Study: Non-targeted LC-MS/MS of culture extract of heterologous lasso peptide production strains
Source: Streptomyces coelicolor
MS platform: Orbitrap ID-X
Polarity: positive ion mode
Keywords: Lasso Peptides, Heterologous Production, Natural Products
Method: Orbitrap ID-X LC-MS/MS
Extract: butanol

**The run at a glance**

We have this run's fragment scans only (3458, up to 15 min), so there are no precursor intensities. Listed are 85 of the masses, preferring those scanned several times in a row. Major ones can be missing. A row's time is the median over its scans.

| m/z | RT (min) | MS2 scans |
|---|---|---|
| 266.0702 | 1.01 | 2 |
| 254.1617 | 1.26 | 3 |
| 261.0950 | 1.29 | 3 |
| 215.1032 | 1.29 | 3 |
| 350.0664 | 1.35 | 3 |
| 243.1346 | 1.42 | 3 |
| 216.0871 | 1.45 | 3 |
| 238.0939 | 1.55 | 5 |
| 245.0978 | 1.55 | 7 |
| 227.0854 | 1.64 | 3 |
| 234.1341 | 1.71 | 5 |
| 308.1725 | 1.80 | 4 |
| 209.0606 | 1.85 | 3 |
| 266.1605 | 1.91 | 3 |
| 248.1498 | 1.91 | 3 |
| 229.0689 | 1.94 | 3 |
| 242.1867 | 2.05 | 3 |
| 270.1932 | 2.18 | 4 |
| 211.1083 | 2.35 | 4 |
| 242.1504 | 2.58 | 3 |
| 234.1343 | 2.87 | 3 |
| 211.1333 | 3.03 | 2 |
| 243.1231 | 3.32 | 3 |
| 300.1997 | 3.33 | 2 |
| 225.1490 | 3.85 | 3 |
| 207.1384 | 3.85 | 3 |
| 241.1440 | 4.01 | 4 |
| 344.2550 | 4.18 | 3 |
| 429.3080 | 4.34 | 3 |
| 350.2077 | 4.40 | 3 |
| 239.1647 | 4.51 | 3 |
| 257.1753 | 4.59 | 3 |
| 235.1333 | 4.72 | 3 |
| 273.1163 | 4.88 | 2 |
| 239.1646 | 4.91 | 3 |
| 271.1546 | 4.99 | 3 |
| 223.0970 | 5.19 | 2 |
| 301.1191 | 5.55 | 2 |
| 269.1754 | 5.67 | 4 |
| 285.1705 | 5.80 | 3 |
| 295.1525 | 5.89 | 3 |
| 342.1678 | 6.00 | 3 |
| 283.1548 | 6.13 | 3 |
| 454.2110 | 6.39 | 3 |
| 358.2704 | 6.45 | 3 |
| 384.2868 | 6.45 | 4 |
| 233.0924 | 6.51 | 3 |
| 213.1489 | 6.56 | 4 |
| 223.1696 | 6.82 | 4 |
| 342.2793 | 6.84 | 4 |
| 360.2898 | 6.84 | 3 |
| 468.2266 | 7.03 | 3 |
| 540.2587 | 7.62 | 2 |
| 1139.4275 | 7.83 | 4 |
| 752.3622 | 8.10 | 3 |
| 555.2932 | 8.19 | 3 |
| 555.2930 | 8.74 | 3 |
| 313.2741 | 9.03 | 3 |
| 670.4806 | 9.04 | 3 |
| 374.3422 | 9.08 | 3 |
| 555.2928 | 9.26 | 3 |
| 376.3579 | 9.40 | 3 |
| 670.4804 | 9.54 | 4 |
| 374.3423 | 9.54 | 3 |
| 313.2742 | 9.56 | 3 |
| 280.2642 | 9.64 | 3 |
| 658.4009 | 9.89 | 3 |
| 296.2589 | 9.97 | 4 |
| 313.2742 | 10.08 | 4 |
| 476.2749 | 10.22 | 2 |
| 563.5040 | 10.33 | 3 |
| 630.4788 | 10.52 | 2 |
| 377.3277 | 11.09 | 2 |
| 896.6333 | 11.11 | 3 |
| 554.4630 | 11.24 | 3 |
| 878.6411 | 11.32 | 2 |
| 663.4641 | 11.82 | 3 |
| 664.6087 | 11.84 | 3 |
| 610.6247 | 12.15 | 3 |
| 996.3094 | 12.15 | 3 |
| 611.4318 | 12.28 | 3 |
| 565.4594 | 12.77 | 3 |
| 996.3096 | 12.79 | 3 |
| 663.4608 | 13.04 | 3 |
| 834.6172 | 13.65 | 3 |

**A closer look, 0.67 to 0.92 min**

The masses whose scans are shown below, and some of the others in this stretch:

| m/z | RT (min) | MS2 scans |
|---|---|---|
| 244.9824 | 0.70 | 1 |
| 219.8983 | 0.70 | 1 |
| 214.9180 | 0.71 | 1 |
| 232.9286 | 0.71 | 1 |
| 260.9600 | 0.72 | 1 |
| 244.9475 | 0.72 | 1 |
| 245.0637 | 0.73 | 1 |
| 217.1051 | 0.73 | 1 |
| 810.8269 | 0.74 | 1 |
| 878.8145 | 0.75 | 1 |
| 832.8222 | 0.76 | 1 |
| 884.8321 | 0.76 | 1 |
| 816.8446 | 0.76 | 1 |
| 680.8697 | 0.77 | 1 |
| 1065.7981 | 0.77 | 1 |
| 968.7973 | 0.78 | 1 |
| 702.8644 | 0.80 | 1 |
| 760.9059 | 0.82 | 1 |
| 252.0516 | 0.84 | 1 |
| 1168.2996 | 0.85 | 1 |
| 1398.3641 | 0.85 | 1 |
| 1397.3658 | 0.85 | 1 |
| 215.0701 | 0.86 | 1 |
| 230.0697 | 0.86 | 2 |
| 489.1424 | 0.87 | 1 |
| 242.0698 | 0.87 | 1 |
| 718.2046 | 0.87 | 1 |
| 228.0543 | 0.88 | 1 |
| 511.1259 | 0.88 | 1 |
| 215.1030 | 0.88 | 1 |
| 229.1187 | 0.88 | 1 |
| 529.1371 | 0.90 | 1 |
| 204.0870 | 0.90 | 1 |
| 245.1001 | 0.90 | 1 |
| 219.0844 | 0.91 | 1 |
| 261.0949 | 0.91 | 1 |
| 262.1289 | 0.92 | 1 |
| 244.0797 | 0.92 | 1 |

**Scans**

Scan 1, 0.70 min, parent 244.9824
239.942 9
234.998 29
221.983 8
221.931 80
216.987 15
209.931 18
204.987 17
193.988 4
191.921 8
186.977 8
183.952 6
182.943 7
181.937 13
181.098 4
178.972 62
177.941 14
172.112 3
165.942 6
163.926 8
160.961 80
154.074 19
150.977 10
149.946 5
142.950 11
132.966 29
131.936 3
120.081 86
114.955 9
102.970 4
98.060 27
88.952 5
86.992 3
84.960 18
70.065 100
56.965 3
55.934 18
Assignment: Precursor loses CO to 216.987. Formula: undetermined. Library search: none.

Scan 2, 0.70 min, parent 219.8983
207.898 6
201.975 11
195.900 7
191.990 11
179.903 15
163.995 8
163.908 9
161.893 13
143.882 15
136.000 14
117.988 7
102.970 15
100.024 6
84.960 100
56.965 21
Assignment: Likely inorganic or metal-containing ion. (p = 0.80)

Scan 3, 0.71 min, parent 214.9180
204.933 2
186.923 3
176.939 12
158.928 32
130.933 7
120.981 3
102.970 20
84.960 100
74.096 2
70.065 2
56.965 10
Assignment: Likely inorganic or metal-containing ion. (p = 0.80)

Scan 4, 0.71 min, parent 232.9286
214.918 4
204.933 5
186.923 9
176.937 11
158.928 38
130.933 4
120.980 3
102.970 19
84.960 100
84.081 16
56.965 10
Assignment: Likely inorganic or metal-containing ion. (p = 0.80)

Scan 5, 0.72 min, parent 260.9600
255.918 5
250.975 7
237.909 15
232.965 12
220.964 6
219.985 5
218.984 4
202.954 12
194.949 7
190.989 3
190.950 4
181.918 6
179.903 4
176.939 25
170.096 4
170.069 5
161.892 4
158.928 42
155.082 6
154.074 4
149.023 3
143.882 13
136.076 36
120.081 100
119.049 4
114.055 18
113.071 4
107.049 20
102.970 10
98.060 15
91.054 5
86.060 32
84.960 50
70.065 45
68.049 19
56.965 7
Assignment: Precursor loses CO to 232.965. Formula: undetermined. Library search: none.

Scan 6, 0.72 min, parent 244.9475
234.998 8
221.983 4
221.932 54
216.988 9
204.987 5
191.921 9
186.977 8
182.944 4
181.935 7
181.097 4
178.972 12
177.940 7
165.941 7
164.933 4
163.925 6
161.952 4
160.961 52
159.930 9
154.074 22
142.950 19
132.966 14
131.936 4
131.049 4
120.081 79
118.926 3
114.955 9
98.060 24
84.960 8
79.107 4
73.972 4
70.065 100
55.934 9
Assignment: Likely inorganic or metal-containing ion. This scan alone may not settle the call. (p = 0.78)

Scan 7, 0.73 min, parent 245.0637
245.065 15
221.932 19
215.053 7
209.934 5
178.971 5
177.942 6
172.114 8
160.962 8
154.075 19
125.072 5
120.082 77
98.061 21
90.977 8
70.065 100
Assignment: Fragments with one fitting formula: 98.061 C5H8NO+, 70.065 C4H8N+. Possible markers: 70.065 (proline immonium). Formula: undetermined. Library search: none.

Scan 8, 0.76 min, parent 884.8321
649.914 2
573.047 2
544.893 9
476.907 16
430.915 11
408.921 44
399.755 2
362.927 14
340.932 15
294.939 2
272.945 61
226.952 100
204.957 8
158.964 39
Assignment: Probably not a sample metabolite as such: salt cluster ion, C12H23O24S2PNa7K2+. (p = 0.80)

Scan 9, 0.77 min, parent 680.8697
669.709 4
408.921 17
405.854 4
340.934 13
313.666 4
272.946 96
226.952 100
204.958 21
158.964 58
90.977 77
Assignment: Likely inorganic or metal-containing ion. (p = 0.80)

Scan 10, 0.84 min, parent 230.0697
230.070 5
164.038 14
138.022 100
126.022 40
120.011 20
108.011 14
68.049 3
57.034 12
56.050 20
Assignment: Putatively TES (C6H15NO6S, [M+H]+): O=S(=O)(O)CCNC(CO)(CO)CO Isomers are not excluded. Class: Organic acids and derivatives / Organic sulfonic acids and derivatives.
Peak assignments: 230.070 = precursor | 164.038 = C5H10NO3S+ | 138.022 = C3H8NO3S+ | 126.022 = C2H8NO3S+ | 120.011 = C3H6NO2S+ | 108.011 = C2H6NO2S+ | 57.034 = C3H5O+ | 56.050 = C3H6N+

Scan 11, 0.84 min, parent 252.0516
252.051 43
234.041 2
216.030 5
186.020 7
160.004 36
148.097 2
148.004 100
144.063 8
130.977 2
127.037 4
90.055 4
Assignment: Ion formula C6H15NNaO6S+; adduct and structure open. (p = 1.00). Likely class: Organic sulfonic acids and derivatives.
Peak assignments: 252.051 = precursor | 160.004 = C3H7NNaO3S+ | 148.004 = C2H7NNaO3S+ | 144.063 = C4H11NNaO3+ | 90.055 = C3H8NO2+

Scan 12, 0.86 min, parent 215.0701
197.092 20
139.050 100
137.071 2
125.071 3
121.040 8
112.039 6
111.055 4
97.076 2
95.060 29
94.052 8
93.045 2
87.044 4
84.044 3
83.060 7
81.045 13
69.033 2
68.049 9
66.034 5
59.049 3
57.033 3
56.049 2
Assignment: Fragments with one fitting formula: 95.060 C5H7N2+, 83.060 C4H7N2+, 81.045 C4H5N2+, 68.049 C4H6N+, 66.034 C4H4N+. Formula candidates: C9H12KN4+ 0.22. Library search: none.

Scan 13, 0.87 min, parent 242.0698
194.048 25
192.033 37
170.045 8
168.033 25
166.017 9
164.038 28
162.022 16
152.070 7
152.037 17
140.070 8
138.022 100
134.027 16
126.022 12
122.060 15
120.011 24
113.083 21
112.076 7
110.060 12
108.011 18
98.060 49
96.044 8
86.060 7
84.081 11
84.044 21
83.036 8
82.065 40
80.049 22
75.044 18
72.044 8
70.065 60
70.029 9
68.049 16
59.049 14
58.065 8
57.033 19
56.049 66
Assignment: Best ion formula, uncertain: C7H16NO6S+. (p = 0.90).
Peak assignments: 194.048 = C6H12NO4S+ | 192.033 = C6H10NO4S+ | 170.045 = C7H8NO4+ | 168.033 = C4H10NO4S+ | 166.017 = C4H8NO4S+ | 164.038 = C5H10NO3S+ | 162.022 = C5H8NO3S+ | 152.037 = C4H10NO3S+ | 140.070 = C7H10NO2+ | 138.022 = C3H8NO3S+ | 134.027 = C4H8NO2S+ | 126.022 = C2H8NO3S+ | 122.060 = C7H8NO+ | 120.011 = C3H6NO2S+ | 112.076 = C6H10NO+ | 110.060 = C6H8NO+ | 108.011 = C2H6NO2S+ | 98.060 = C5H8NO+ | 96.044 = C5H6NO+ | 86.060 = C4H8NO+ | 84.081 = C5H10N+ | 84.044 = C4H6NO+ | 82.065 = C5H8N+ | 80.049 = C5H6N+ | 75.044 = C3H7O2+ | 72.044 = C3H6NO+ | 70.065 = C4H8N+ | 70.029 = C3H4NO+ | 68.049 = C4H6N+ | 59.049 = C3H7O+ | 58.065 = C3H8N+ | 57.033 = C3H5O+ | 56.049 = C3H6N+
Possible structures (probability): TAPSO, O=S(=O)(O)CC(O)CNC(CO)(CO)CO as [M+H-H2O]+: 0.29 | O=S(=O)(O)C=CCNC(CO)(CO)CO as [M+H]+: 0.05 | something else: 0.66

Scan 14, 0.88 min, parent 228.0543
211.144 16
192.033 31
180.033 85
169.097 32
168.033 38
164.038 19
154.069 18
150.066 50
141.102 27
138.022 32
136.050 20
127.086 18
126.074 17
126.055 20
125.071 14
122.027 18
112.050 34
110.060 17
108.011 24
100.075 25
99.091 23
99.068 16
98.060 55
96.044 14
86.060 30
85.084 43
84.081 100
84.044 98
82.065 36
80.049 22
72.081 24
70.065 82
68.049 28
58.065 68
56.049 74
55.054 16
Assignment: Best ion formula, uncertain: C6H14NO6S+. (p = 0.60).
Peak assignments: 192.033 = C6H10NO4S+ | 180.033 = C5H10NO4S+ | 168.033 = C4H10NO4S+ | 164.038 = C5H10NO3S+ | 138.022 = C3H8NO3S+ | 126.055 = C6H8NO2+ | 122.027 = C3H8NO2S+ | 110.060 = C6H8NO+ | 108.011 = C2H6NO2S+ | 100.075 = C5H10NO+ | 98.060 = C5H8NO+ | 96.044 = C5H6NO+ | 86.060 = C4H8NO+ | 84.081 = C5H10N+ | 84.044 = C4H6NO+ | 82.065 = C5H8N+ | 80.049 = C5H6N+ | 72.081 = C4H10N+ | 70.065 = C4H8N+ | 68.049 = C4H6N+ | 58.065 = C3H8N+ | 56.049 = C3H6N+ | 55.054 = C4H7+

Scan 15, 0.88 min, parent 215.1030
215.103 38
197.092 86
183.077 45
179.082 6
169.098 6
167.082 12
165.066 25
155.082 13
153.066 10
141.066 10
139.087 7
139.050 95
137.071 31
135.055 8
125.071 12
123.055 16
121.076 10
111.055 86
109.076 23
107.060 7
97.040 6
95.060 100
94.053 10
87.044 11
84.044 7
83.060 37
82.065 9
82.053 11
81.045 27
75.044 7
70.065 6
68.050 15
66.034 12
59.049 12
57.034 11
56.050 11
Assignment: Ion C9H15N2O4+, likely [M+H]+ of C9H14N2O4; structure open. (p = 0.92).
Peak assignments: 215.103 = precursor | 197.092 = C9H13N2O3+ | 183.077 = C8H11N2O3+ | 179.082 = C9H11N2O2+ | 169.098 = C8H13N2O2+ | 167.082 = C8H11N2O2+ | 165.066 = C8H9N2O2+ | 155.082 = C7H11N2O2+ | 153.066 = C7H9N2O2+ | 141.066 = C6H9N2O2+ | 139.087 = C7H11N2O+ | 139.050 = C6H7N2O2+ | 137.071 = C7H9N2O+ | 135.055 = C7H7N2O+ | 125.071 = C6H9N2O+ | 123.055 = C6H7N2O+ | 121.076 = C7H9N2+ | 111.055 = C5H7N2O+ | 109.076 = C6H9N2+ | 107.060 = C6H7N2+ | 97.040 = C4H5N2O+ | 95.060 = C5H7N2+ | 87.044 = C4H7O2+ | 84.044 = C4H6NO+ | 83.060 = C4H7N2+ | 82.065 = C5H8N+ | 81.045 = C4H5N2+ | 75.044 = C3H7O2+ | 70.065 = C4H8N+ | 68.050 = C4H6N+ | 66.034 = C4H4N+ | 59.049 = C3H7O+ | 57.034 = C3H5O+ | 56.050 = C3H6N+

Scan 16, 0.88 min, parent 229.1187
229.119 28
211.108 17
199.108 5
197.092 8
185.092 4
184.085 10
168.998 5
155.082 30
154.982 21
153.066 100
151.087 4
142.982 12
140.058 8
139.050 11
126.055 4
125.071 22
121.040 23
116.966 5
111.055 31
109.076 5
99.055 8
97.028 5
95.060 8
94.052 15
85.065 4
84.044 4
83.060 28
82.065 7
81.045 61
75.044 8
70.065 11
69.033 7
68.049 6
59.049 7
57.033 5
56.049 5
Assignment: Ion C10H17N2O4+, likely [M+H]+ of C10H16N2O4; structure open. (p = 0.94).
Peak assignments: 229.119 = precursor | 211.108 = C10H15N2O3+ | 199.108 = C9H15N2O3+ | 197.092 = C9H13N2O3+ | 185.092 = C8H13N2O3+ | 184.085 = C8H12N2O3+• | 155.082 = C7H11N2O2+ | 153.066 = C7H9N2O2+ | 151.087 = C8H11N2O+ | 139.050 = C6H7N2O2+ | 126.055 = C6H8NO2+ | 125.071 = C6H9N2O+ | 121.040 = C6H5N2O+ | 111.055 = C5H7N2O+ | 109.076 = C6H9N2+ | 99.055 = C4H7N2O+ | 97.028 = C5H5O2+ | 95.060 = C5H7N2+ | 94.052 = C5H6N2+• | 84.044 = C4H6NO+ | 83.060 = C4H7N2+ | 82.065 = C5H8N+ | 81.045 = C4H5N2+ | 75.044 = C3H7O2+ | 70.065 = C4H8N+ | 69.033 = C4H5O+ | 68.049 = C4H6N+ | 59.049 = C3H7O+ | 57.033 = C3H5O+ | 56.049 = C3H6N+

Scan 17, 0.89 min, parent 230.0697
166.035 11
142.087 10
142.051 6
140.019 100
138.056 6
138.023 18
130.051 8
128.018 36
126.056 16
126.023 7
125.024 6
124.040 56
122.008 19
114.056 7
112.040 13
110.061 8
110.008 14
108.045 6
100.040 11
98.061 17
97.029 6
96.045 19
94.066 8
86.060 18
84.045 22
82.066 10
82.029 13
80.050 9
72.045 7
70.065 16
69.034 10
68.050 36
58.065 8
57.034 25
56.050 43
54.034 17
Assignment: [M+H]+ of C6H15NO6S; best candidate, uncertain: TES, O=S(=O)(O)CCNC(CO)(CO)CO. (p = 0.66). Likely class: Organic sulfonic acids and derivatives. This scan alone may not settle the call.
Peak assignments: 166.035 = C4H8NO6+ | 140.019 = C2H6NO6+ | 128.018 = CH6NO6+ | 126.056 = C6H8NO2+ | 126.023 = C2H8NO3S+ | 125.024 = C6H5O3+ | 124.040 = C6H6NO2+ | 122.008 = C2H4NO5+ | 114.056 = C5H8NO2+ | 112.040 = C5H6NO2+ | 110.061 = C6H8NO+ | 110.008 = CH4NO5+ | 108.045 = C6H6NO+ | 100.040 = C4H6NO2+ | 98.061 = C5H8NO+ | 97.029 = C5H5O2+ | 96.045 = C5H6NO+ | 94.066 = C6H8N+ | 86.060 = C4H8NO+ | 84.045 = C4H6NO+ | 82.066 = C5H8N+ | 82.029 = C4H4NO+ | 80.050 = C5H6N+ | 72.045 = C3H6NO+ | 70.065 = C4H8N+ | 69.034 = C4H5O+ | 68.050 = C4H6N+ | 58.065 = C3H8N+ | 57.034 = C3H5O+ | 56.050 = C3H6N+ | 54.034 = C3H4N+
Possible structures for C6H15NO6S [M+H]+ (probability): TES, O=S(=O)(O)CCNC(CO)(CO)CO: 0.66 | something else: 0.34

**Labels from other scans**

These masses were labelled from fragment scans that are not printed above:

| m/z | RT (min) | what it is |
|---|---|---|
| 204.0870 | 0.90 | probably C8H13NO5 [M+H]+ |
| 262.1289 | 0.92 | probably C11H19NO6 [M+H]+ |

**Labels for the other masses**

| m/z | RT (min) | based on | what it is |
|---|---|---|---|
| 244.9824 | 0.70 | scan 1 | no label |
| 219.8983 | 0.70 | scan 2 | probably an inorganic or metal-containing ion |
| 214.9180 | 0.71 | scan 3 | probably an inorganic or metal-containing ion |
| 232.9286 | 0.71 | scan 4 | probably an inorganic or metal-containing ion |
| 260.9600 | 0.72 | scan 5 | no label |
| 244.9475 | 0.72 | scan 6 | probably an inorganic or metal-containing ion |
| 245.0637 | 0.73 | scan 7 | no label |
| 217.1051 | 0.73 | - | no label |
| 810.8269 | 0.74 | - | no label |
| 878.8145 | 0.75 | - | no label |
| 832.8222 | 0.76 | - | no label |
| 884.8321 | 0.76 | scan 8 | probably a salt cluster ion |
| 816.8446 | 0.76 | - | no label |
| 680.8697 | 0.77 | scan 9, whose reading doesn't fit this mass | no label |
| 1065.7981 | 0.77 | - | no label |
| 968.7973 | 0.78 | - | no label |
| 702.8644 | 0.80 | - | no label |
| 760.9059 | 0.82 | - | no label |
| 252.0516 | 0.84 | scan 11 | C6H15NNaO6S+ |
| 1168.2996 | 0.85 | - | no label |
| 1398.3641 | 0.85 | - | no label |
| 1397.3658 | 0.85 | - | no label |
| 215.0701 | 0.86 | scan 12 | no label |
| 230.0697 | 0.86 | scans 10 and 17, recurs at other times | putatively TES, C6H15NO6S [M+H]+, usually a lab contaminant (perhaps background, or a peak's tail) |
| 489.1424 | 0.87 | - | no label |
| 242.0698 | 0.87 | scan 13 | tentatively C7H16NO6S+ |
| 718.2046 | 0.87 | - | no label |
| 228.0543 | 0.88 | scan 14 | tentatively C6H14NO6S+ |
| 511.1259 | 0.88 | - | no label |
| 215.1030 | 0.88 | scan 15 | probably C9H14N2O4 [M+H]+ |
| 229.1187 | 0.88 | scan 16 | probably C10H16N2O4 [M+H]+ |
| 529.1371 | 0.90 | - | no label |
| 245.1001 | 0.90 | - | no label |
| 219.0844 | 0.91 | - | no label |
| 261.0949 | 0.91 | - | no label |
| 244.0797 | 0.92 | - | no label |